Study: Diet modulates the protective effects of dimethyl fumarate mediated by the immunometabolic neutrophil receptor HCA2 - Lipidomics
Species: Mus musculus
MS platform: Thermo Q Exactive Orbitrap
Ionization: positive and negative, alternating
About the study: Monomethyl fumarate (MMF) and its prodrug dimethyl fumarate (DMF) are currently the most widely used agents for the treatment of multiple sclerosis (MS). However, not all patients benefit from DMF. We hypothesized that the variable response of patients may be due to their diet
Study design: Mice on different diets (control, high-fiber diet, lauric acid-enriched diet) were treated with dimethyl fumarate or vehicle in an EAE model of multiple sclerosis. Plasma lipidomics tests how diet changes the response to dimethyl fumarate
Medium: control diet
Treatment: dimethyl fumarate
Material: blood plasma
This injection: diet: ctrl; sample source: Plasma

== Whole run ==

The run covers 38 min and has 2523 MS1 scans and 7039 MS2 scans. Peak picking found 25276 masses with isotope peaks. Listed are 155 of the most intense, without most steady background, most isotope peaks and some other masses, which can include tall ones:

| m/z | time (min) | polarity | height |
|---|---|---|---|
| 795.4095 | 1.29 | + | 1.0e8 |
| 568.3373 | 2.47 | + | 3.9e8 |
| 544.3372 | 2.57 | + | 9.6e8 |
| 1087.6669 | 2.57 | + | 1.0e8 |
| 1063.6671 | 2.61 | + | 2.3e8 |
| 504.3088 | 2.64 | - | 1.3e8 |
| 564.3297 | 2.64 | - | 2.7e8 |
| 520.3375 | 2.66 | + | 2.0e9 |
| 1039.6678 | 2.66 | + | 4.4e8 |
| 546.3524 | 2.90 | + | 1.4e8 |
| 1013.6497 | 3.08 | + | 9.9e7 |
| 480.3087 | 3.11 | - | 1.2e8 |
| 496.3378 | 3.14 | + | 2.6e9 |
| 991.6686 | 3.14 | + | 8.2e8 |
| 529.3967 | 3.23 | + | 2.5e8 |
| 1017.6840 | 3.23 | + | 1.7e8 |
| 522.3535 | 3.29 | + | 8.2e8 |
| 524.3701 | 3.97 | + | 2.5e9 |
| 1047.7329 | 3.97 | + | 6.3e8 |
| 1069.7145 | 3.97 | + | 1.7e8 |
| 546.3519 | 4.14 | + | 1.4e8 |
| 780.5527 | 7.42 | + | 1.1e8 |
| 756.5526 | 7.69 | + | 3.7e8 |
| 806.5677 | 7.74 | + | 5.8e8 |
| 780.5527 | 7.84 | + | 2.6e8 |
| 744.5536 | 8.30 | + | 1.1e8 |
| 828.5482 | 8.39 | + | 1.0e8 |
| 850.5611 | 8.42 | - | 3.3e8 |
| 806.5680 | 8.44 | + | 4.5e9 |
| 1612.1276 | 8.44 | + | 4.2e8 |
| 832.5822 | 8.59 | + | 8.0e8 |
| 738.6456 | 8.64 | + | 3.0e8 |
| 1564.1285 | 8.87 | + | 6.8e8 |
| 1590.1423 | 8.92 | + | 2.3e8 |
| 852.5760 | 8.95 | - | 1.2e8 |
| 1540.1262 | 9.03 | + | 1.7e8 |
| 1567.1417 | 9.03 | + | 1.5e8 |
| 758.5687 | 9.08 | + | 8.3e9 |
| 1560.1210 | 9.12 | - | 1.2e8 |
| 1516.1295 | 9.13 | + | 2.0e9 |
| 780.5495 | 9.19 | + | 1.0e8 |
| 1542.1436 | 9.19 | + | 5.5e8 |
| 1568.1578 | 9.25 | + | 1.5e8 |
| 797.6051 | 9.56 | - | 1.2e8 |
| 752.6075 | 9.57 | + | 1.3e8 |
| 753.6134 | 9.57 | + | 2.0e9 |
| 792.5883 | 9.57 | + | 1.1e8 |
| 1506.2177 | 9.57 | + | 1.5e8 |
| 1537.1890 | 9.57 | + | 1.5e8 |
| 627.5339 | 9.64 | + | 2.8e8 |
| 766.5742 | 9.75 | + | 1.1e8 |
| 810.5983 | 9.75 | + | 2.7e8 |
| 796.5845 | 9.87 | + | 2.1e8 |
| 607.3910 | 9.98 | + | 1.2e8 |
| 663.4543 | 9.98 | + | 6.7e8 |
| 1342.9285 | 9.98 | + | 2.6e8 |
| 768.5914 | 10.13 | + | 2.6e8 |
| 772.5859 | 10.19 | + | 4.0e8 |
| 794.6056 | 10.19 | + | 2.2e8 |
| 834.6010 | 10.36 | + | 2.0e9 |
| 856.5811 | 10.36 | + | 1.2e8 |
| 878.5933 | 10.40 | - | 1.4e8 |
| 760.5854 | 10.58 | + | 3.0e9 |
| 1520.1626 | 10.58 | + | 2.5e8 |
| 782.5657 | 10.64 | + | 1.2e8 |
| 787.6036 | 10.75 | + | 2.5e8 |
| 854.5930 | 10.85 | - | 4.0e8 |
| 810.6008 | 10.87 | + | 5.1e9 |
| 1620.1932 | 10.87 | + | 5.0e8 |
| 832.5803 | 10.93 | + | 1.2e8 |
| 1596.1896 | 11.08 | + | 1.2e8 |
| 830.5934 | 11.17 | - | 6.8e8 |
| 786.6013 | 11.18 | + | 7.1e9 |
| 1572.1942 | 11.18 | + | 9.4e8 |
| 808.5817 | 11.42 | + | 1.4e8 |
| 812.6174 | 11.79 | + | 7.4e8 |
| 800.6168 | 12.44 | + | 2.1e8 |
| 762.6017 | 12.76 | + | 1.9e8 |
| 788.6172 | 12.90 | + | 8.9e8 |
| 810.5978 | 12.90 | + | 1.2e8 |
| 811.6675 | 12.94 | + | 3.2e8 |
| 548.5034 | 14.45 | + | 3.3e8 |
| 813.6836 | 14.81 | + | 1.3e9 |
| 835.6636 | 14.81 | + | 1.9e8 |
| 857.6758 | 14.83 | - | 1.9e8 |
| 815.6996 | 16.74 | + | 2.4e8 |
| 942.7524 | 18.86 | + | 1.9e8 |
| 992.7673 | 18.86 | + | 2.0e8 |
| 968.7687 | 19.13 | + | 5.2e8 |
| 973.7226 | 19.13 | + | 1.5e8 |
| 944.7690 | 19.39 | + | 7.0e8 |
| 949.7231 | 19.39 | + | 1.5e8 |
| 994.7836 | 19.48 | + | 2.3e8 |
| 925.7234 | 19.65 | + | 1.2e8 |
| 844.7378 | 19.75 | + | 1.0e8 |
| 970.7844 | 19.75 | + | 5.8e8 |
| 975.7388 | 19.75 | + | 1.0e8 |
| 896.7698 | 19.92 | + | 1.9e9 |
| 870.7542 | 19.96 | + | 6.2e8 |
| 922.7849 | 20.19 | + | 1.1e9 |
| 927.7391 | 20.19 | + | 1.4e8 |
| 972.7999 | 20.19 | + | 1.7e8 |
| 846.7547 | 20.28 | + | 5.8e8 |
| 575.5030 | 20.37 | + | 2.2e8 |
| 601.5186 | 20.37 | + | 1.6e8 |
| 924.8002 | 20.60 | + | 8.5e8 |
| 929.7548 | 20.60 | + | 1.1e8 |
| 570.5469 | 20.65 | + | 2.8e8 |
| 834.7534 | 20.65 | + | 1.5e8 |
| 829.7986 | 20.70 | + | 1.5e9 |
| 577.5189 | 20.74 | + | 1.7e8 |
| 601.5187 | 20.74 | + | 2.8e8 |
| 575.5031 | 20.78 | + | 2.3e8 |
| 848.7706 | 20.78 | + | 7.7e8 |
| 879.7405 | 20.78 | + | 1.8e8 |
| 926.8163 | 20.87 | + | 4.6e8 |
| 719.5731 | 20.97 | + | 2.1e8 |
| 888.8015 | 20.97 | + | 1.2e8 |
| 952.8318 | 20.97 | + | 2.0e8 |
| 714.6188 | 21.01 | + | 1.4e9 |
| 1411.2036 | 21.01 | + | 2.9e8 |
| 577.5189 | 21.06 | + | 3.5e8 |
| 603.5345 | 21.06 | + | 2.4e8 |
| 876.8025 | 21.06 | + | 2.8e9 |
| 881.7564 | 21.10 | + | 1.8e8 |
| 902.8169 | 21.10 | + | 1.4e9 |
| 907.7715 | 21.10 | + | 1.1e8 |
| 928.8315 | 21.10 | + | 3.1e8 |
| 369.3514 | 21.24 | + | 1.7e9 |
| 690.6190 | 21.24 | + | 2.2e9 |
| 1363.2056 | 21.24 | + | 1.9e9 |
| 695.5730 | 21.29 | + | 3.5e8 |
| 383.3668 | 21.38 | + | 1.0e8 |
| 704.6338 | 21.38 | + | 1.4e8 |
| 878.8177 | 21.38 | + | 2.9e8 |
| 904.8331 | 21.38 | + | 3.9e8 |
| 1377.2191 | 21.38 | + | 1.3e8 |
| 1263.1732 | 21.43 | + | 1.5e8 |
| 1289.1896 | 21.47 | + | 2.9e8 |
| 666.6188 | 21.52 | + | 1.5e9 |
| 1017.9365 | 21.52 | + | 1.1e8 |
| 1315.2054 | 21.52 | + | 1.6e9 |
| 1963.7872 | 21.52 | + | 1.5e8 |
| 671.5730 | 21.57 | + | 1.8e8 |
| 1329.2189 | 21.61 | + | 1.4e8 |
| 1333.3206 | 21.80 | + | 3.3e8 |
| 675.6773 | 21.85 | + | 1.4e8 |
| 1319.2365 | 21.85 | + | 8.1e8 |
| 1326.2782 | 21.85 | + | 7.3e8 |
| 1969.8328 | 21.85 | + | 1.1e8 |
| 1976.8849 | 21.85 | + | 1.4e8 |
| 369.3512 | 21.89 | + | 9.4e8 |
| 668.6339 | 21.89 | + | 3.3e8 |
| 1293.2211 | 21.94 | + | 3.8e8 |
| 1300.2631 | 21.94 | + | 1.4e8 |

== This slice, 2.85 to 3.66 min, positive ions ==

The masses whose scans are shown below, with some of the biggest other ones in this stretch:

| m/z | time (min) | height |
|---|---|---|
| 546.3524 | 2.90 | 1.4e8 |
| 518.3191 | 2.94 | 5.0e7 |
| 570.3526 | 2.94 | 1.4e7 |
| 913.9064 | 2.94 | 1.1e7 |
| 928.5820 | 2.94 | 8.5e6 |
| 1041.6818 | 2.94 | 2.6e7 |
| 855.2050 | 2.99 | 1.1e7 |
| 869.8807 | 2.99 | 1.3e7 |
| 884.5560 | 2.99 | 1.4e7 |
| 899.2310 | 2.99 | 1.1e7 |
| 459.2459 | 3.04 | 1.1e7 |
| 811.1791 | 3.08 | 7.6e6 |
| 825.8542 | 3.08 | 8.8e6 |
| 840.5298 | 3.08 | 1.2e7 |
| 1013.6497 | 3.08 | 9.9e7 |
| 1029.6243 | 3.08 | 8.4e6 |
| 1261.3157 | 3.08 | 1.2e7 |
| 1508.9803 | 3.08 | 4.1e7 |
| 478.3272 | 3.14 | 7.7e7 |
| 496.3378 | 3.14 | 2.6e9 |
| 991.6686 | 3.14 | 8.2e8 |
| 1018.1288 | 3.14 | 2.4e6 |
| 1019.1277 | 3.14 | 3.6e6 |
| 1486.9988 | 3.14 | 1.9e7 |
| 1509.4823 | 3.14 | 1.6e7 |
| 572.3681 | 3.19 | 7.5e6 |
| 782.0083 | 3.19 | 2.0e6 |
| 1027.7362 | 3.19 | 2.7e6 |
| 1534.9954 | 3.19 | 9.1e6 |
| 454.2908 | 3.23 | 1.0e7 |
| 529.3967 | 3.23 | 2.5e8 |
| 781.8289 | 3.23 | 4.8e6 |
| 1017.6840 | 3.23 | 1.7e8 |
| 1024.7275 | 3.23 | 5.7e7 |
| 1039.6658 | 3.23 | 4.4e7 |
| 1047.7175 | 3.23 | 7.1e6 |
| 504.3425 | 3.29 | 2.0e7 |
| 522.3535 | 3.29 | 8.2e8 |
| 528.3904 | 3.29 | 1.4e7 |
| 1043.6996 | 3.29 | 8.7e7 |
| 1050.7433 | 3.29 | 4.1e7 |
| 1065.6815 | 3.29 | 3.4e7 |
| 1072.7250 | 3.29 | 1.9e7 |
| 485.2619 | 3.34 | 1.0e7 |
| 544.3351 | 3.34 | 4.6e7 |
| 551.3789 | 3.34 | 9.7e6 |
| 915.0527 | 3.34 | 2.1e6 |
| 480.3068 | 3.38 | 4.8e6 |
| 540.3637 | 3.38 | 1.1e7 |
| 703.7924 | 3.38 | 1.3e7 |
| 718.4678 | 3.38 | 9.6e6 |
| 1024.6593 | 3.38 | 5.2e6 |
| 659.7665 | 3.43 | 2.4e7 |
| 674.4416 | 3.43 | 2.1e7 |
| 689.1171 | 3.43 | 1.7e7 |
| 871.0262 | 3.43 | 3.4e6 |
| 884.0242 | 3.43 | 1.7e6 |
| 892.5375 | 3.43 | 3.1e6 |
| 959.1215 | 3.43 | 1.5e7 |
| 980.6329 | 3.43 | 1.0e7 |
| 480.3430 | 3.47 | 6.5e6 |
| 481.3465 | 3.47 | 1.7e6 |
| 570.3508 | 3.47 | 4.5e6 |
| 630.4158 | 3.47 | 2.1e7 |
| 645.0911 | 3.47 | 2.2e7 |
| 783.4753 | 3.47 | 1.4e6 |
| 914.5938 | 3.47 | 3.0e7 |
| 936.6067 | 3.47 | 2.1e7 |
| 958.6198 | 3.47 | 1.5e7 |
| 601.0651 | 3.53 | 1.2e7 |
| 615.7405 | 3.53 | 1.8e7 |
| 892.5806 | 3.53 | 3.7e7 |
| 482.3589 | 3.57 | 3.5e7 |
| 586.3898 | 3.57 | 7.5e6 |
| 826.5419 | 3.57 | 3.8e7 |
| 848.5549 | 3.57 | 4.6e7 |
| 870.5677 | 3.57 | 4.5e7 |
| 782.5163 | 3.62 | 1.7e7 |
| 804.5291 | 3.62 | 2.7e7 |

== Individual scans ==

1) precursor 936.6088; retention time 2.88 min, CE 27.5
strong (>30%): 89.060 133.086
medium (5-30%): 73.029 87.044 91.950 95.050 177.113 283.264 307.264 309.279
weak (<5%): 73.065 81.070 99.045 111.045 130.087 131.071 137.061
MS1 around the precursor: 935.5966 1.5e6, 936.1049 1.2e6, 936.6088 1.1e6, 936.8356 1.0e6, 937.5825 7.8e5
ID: Fragments with one fitting formula: 89.060 C4H9O2+, 87.044 C4H7O2+, 73.029 C3H5O2+. Commonly read as 89.060 (polyethylene glycol unit), though other structures fit. No confident formula. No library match. The spectrum may be mixed.

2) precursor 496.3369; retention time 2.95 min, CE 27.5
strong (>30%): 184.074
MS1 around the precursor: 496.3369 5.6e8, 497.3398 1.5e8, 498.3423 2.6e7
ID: The ion is C24H51NO7P+. Class: Glycerophospholipids.

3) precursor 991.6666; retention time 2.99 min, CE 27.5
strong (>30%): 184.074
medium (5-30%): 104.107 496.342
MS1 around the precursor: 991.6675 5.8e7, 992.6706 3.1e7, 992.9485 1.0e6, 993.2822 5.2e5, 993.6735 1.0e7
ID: Elutes with scan 2, and together they fit one molecule, C24H50NO7P, as [M+H]+ there and [2M+H]+ here. The ion is then C48H101N2O14P2+.

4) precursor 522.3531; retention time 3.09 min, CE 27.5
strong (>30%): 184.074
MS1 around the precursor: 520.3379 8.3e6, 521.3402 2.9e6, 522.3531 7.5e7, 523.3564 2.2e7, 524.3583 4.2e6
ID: The ion is C26H53NO7P+. Class: Glycerophospholipids.

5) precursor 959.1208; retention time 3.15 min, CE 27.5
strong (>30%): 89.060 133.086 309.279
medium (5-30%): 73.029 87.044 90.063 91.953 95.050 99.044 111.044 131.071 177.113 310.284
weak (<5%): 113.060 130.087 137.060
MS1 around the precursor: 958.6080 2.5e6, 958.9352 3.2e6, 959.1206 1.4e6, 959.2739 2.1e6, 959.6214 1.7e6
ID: Fragments with one fitting formula: 89.060 C4H9O2+, 87.044 C4H7O2+, 73.029 C3H5O2+. Commonly read as 89.060 (polyethylene glycol unit), though other structures fit. No confident formula. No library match. The spectrum may be mixed.

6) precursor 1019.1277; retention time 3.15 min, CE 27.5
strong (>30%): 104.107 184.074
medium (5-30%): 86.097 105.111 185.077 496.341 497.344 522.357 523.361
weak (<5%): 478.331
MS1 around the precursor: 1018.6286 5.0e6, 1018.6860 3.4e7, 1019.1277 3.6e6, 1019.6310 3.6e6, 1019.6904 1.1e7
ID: Fragments with one fitting formula: 104.107 C5H14NO+, 86.097 C5H12N+. Commonly read as 104.107 (choline), though other structures fit. No confident formula. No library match. The spectrum may be mixed.

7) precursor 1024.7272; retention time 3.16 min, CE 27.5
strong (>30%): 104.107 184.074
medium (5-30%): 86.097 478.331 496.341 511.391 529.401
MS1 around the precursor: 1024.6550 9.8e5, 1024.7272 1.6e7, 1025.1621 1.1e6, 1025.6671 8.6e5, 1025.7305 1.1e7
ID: Fragments with one fitting formula: 104.107 C5H14NO+, 86.097 C5H12N+. Commonly read as 104.107 (choline), though other structures fit. No confident formula. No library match.

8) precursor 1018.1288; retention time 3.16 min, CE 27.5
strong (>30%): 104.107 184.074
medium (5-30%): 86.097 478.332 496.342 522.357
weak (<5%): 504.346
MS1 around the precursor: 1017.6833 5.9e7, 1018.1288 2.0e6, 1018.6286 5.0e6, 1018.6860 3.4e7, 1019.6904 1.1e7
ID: Fragments with one fitting formula: 104.107 C5H14NO+, 86.097 C5H12N+. Commonly read as 104.107 (choline), though other structures fit. No confident formula. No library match. The spectrum may be mixed.

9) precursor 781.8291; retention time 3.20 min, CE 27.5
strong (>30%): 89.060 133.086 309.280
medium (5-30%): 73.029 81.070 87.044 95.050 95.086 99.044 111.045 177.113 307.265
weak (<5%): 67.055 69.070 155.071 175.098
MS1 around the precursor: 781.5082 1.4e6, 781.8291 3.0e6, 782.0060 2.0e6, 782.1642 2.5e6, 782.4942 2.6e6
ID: Fragments with one fitting formula: 95.086 C7H11+, 89.060 C4H9O2+, 87.044 C4H7O2+, 81.070 C6H9+, 73.029 C3H5O2+. Commonly read as 89.060 (polyethylene glycol unit), though other structures fit. No confident formula. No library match. The spectrum may be mixed.

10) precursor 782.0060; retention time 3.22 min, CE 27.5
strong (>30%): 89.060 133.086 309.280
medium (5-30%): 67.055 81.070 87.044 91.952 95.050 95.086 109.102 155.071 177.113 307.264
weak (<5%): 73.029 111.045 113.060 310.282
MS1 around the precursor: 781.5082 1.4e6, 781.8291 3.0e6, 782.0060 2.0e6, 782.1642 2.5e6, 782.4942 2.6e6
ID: Fragments with one fitting formula: 95.086 C7H11+, 89.060 C4H9O2+, 87.044 C4H7O2+, 81.070 C6H9+, 67.055 C5H7+. Commonly read as 89.060 (polyethylene glycol unit), though other structures fit. No confident formula. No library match. The spectrum may be mixed.

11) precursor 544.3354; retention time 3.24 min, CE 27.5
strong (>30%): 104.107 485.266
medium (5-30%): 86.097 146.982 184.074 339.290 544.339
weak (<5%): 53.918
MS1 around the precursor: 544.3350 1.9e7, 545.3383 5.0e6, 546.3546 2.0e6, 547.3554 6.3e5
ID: Comes out with scan 4, and together they fit one molecule, C26H52NO7P, as [M+H]+ there and [M+Na]+ here. [M+Na]+ of LPC 18:1, C26H52NO7P; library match, given at the level the spectrum supports. Class: lysophosphatidylcholine.

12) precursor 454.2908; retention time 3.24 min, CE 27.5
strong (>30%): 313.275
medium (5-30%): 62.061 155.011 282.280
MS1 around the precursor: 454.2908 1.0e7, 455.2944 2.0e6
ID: Level 3: LPE 16:0 | C21H44NO7P | [M+H]+.

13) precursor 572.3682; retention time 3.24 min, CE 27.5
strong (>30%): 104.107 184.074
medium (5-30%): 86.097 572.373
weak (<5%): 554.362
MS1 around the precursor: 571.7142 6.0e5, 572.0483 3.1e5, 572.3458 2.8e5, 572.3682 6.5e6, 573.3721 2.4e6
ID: [M+H]+ of LPC 22:4, C30H54NO7P (rule-based lipid annotation). Double-bond position and branching are not determined.

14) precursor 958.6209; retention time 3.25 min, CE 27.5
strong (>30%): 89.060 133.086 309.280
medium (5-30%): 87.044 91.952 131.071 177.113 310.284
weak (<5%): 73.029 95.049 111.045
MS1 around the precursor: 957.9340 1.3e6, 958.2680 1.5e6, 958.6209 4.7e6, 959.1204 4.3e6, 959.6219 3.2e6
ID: Fragments with one fitting formula: 89.060 C4H9O2+, 87.044 C4H7O2+. Commonly read as 89.060 (polyethylene glycol unit), though other structures fit. No confident formula. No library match. The spectrum may be mixed.

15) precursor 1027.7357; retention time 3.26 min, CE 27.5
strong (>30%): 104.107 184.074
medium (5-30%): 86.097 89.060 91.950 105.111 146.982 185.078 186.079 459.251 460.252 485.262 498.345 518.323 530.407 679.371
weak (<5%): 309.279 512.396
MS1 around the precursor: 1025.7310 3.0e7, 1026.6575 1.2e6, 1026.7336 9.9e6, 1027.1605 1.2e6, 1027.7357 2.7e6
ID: Fragments with one fitting formula: 104.107 C5H14NO+, 89.060 C4H9O2+, 86.097 C5H12N+. Commonly read as 104.107 (choline), though other structures fit. No confident formula. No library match.

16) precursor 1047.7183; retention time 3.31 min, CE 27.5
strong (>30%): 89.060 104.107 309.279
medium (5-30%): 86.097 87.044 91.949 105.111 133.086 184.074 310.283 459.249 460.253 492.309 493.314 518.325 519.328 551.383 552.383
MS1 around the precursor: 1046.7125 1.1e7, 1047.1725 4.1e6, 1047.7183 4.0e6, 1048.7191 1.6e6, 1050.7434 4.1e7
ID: Fragments with one fitting formula: 104.107 C5H14NO+, 89.060 C4H9O2+, 87.044 C4H7O2+, 86.097 C5H12N+. Commonly read as 104.107 (choline), 89.060 (polyethylene glycol unit), though other structures fit. No confident formula. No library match.

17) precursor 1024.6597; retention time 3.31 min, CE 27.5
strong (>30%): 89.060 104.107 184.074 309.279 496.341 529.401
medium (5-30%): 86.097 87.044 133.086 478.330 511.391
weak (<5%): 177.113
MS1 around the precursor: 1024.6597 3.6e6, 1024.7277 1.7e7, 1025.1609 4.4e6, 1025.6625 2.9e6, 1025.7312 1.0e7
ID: Fragments with one fitting formula: 104.107 C5H14NO+, 89.060 C4H9O2+, 87.044 C4H7O2+, 86.097 C5H12N+. Commonly read as 104.107 (choline), 89.060 (polyethylene glycol unit), though other structures fit. No confident formula. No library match. The spectrum may be mixed.

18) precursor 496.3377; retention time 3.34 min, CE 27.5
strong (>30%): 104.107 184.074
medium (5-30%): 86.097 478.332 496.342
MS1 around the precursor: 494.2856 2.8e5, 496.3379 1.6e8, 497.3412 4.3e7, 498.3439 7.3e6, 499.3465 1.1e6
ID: Lipid: LPC 16:0 (C24H50NO7P, [M+H]+).

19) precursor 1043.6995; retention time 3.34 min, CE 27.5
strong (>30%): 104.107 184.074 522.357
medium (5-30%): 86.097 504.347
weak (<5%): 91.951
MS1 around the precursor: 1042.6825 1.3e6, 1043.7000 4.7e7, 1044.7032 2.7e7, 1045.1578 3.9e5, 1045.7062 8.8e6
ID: Comes out with scan 11, and together they fit one molecule, C26H52NO7P, as [M+Na]+ there and [2M+H]+ here. That would make the ion C52H105N2O14P2+.

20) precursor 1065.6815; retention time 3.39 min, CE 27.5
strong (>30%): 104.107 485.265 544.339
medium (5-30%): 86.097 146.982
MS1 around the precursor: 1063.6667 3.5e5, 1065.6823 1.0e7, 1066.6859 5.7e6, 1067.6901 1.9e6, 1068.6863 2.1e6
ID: Comes out with scan 11, and the two masses fit one molecule, C26H52NO7P, as [M+Na]+ there and [2M+Na]+ here. The ion is then C52H104N2NaO14P2+.

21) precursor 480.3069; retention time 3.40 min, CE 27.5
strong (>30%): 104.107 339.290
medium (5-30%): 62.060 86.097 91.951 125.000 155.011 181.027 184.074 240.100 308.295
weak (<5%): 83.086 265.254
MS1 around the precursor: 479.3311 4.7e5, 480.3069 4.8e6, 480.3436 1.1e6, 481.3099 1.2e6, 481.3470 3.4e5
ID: The ion is C23H47NO7P+. Class: Glycerophospholipids.

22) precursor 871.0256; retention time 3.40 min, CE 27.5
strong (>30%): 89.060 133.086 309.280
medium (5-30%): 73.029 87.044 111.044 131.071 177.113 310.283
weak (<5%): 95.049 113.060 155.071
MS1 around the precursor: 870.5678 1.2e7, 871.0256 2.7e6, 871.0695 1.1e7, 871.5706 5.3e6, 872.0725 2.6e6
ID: Fragments with one fitting formula: 89.060 C4H9O2+, 87.044 C4H7O2+, 73.029 C3H5O2+. Commonly read as 89.060 (polyethylene glycol unit), though other structures fit. No confident formula. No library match. The spectrum may be mixed.

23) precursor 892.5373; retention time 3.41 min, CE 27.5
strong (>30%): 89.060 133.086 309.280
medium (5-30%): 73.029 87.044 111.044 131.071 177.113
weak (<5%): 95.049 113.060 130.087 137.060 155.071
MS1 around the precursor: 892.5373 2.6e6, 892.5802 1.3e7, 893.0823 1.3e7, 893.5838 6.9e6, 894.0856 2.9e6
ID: Fragments with one fitting formula: 89.060 C4H9O2+, 87.044 C4H7O2+, 73.029 C3H5O2+. Commonly read as 89.060 (polyethylene glycol unit), though other structures fit. No confident formula. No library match. The spectrum may be mixed.

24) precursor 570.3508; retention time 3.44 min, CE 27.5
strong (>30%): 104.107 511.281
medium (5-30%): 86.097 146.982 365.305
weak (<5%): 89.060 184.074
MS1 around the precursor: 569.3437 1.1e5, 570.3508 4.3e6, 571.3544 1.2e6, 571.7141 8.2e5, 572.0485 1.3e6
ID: Losses from the precursor: C3H9N to 511.281. A weak lead: LPC 20:2, C28H54NO7P, [M+Na]+.

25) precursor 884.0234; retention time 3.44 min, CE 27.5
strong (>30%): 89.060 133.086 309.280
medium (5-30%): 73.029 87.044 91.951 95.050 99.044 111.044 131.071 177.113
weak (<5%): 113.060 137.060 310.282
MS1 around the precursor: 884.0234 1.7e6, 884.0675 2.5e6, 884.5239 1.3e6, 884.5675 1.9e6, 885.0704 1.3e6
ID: Fragments with one fitting formula: 89.060 C4H9O2+, 87.044 C4H7O2+, 73.029 C3H5O2+. Commonly read as 89.060 (polyethylene glycol unit), though other structures fit. No confident formula. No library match. The spectrum may be mixed.

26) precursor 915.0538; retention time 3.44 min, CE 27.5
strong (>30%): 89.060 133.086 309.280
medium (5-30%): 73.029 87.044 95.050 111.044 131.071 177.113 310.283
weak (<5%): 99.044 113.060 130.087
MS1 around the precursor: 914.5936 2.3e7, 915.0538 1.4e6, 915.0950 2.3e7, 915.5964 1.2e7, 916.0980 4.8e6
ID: Fragments with one fitting formula: 89.060 C4H9O2+, 87.044 C4H7O2+, 73.029 C3H5O2+. Commonly read as 89.060 (polyethylene glycol unit), though other structures fit. No confident formula. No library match. The spectrum may be mixed.

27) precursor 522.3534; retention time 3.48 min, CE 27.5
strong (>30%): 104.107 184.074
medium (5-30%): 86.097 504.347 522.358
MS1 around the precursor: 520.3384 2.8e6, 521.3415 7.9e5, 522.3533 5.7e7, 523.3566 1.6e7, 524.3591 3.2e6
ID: This mass peaks at the same time as that of scan 11, and together they fit one molecule, C26H52NO7P, as [M+Na]+ there and [M+H]+ here. [M+H]+ of LPC 18:1, C26H52NO7P (rule-based lipid annotation).

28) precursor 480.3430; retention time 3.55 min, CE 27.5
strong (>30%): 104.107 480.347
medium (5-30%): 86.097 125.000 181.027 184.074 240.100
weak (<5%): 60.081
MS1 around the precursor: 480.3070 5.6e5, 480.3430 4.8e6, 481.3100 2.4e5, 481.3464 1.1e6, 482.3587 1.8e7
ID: The ion is C24H51NO6P+. Class: Glycerophospholipids.

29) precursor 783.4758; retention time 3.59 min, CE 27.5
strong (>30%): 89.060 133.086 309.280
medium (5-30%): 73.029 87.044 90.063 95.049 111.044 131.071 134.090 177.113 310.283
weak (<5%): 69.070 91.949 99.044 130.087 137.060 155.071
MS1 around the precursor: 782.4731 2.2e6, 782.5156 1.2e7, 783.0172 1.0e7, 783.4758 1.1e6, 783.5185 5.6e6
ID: Fragments with one fitting formula: 131.071 C6H11O3+, 89.060 C4H9O2+, 87.044 C4H7O2+, 73.029 C3H5O2+. Commonly read as 89.060 (polyethylene glycol unit), though other structures fit. No confident formula. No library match. The spectrum may be mixed.

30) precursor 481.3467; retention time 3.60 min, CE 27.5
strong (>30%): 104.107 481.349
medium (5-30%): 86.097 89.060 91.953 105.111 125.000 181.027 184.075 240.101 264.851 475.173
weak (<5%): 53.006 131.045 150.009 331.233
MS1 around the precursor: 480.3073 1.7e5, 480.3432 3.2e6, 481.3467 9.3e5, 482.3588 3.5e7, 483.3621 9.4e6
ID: Probably LPC O-16:1, C24H50NO6P, as [M+H]+. The selected precursor is its M+1 isotope peak.

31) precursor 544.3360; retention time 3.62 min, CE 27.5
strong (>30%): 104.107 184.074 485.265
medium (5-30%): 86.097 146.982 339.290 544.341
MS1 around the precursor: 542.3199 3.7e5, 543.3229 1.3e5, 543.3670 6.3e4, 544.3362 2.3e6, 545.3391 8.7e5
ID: This mass peaks at the same time as that of scan 4, and the two masses fit one molecule, C26H52NO7P, as [M+H]+ there and [M+Na]+ here. Assigned product ions: 146.982 C2H5NaO4P+, 104.107 C5H14NO+, 86.097 C5H12N+. C26H52NO7P, seen as [M+Na]+: LPC 18:1. Double-bond position and branching are not determined. Compound class: lysophosphatidylcholine.

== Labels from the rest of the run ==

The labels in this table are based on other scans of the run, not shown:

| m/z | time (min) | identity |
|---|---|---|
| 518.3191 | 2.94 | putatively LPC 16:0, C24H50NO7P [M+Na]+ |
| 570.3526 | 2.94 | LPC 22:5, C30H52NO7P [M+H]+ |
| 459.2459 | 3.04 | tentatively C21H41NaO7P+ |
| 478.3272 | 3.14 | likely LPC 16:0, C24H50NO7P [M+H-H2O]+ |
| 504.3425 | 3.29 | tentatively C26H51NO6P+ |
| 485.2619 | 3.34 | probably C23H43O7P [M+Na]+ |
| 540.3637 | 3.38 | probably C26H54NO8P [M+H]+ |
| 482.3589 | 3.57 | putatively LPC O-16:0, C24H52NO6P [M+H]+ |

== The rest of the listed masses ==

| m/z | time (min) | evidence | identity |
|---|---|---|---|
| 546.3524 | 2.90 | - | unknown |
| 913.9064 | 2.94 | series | probably an ethoxylated polymer, in a series 44.026 Da apart in neutral mass |
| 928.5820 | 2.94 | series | probably an ethoxylated polymer, in a series 44.026 Da apart in neutral mass |
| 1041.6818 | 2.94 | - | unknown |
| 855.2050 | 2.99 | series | probably an ethoxylated polymer, in a series 44.026 Da apart in neutral mass |
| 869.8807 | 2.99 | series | probably an ethoxylated polymer, in a series 44.026 Da apart in neutral mass |
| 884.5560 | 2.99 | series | probably an ethoxylated polymer, in a series 44.026 Da apart in neutral mass |
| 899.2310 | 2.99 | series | probably an ethoxylated polymer, in a series 44.026 Da apart in neutral mass |
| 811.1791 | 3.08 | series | probably an ethoxylated polymer, in a series 44.026 Da apart in neutral mass |
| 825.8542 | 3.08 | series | probably an ethoxylated polymer, in a series 44.026 Da apart in neutral mass |
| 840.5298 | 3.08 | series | probably an ethoxylated polymer, in a series 44.026 Da apart in neutral mass |
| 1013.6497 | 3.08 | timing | probably [2M+Na]+ of the molecule that gives 496.3378 (LPC 16:0) |
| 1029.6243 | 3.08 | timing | probably [2M+K]+ of the molecule that gives 496.3378 (LPC 16:0) |
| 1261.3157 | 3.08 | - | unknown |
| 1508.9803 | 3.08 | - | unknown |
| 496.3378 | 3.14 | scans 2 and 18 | LPC 16:0, C24H50NO7P [M+H]+ |
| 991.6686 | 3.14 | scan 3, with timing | probably [2M+H]+ of the molecule that gives 496.3378 (LPC 16:0) |
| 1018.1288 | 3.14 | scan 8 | unknown |
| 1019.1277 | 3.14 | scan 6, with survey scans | probably an isotope peak of 1018.1288 |
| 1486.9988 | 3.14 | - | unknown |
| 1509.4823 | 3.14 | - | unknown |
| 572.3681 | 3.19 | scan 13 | LPC 22:4, C30H54NO7P [M+H]+ |
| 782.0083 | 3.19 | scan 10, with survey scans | probably an isotope peak of 781.5071 |
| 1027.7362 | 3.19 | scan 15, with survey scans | probably an isotope peak of 1024.7275 |
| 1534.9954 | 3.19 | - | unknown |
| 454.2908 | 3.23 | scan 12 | LPE 16:0, C21H44NO7P [M+H]+ |
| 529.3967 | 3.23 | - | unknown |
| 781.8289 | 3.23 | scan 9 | unknown |
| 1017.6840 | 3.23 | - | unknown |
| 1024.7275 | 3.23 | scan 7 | unknown |
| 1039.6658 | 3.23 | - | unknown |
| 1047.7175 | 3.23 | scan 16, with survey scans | probably an isotope peak of 1046.7128 |
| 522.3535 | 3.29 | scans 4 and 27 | LPC 18:1, C26H52NO7P [M+H]+ |
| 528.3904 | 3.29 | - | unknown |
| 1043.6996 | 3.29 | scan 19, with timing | probably [2M+H]+ of the molecule that gives 522.3535 (LPC 18:1) |
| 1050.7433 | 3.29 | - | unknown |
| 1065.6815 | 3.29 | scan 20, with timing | probably [2M+Na]+ of the molecule that gives 522.3535 (LPC 18:1) |
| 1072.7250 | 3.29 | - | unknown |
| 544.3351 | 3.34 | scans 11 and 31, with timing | probably [M+Na]+ of the molecule that gives 522.3535 (LPC 18:1) |
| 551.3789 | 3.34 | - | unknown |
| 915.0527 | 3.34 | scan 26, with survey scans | probably an isotope peak of 914.5497 |
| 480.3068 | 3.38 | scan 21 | C23H47NO7P+ |
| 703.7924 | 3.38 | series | probably an ethoxylated polymer, in a series 44.026 Da apart in neutral mass |
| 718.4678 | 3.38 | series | probably an ethoxylated polymer, in a series 44.026 Da apart in neutral mass |
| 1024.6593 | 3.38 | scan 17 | unknown |
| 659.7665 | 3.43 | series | probably an ethoxylated polymer, in a series 44.026 Da apart in neutral mass |
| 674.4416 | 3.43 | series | probably an ethoxylated polymer, in a series 44.026 Da apart in neutral mass |
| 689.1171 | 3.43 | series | probably an ethoxylated polymer, in a series 44.026 Da apart in neutral mass |
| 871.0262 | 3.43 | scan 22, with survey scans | probably an isotope peak of 870.5249 |
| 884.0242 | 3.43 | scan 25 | unknown |
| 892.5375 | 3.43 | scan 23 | unknown |
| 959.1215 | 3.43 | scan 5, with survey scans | probably an isotope peak of 958.6198 |
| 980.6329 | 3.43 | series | probably an ethoxylated polymer, in a series 44.026 Da apart in neutral mass |
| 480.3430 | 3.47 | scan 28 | C24H51NO6P+ |
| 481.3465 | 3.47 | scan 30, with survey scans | probably an isotope peak of 480.3430 |
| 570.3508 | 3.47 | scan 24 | tentatively LPC 20:2, C28H54NO7P [M+Na]+ |
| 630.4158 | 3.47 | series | probably an ethoxylated polymer, in a series 44.026 Da apart in neutral mass |
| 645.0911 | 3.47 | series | probably an ethoxylated polymer, in a series 44.026 Da apart in neutral mass |
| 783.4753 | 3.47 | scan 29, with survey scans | probably an isotope peak of 782.4717 |
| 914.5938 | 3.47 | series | probably an ethoxylated polymer, in a series 44.026 Da apart in neutral mass |
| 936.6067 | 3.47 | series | probably an ethoxylated polymer, in a series 44.026 Da apart in neutral mass |
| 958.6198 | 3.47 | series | probably an ethoxylated polymer, in a series 44.026 Da apart in neutral mass |
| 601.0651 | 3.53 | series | probably an ethoxylated polymer, in a series 44.026 Da apart in neutral mass |
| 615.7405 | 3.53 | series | probably an ethoxylated polymer, in a series 44.026 Da apart in neutral mass |
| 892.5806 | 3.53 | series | probably an ethoxylated polymer, in a series 44.026 Da apart in neutral mass |
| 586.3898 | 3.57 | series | probably an ethoxylated polymer, in a series 44.026 Da apart in neutral mass |
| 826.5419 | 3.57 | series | probably an ethoxylated polymer, in a series 44.026 Da apart in neutral mass |
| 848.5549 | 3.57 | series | probably an ethoxylated polymer, in a series 44.026 Da apart in neutral mass |
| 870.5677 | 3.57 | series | probably an ethoxylated polymer, in a series 44.026 Da apart in neutral mass |
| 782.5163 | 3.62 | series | probably an ethoxylated polymer, in a series 44.026 Da apart in neutral mass |
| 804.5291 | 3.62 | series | probably an ethoxylated polymer, in a series 44.026 Da apart in neutral mass |

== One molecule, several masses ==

- At 3.14 min, 4 masses probably come from one molecule, LPC 16:0 (C24H50NO7P): 496.3378 [M+H]+, 991.6686 [2M+H]+, 1013.6497 [2M+Na]+ and 1029.6243 [2M+K]+.
- At 3.29 min, 4 masses probably come from one molecule, LPC 18:1 (C26H52NO7P): 522.3535 [M+H]+, 544.3351 [M+Na]+, 1043.6996 [2M+H]+ and 1065.6815 [2M+Na]+.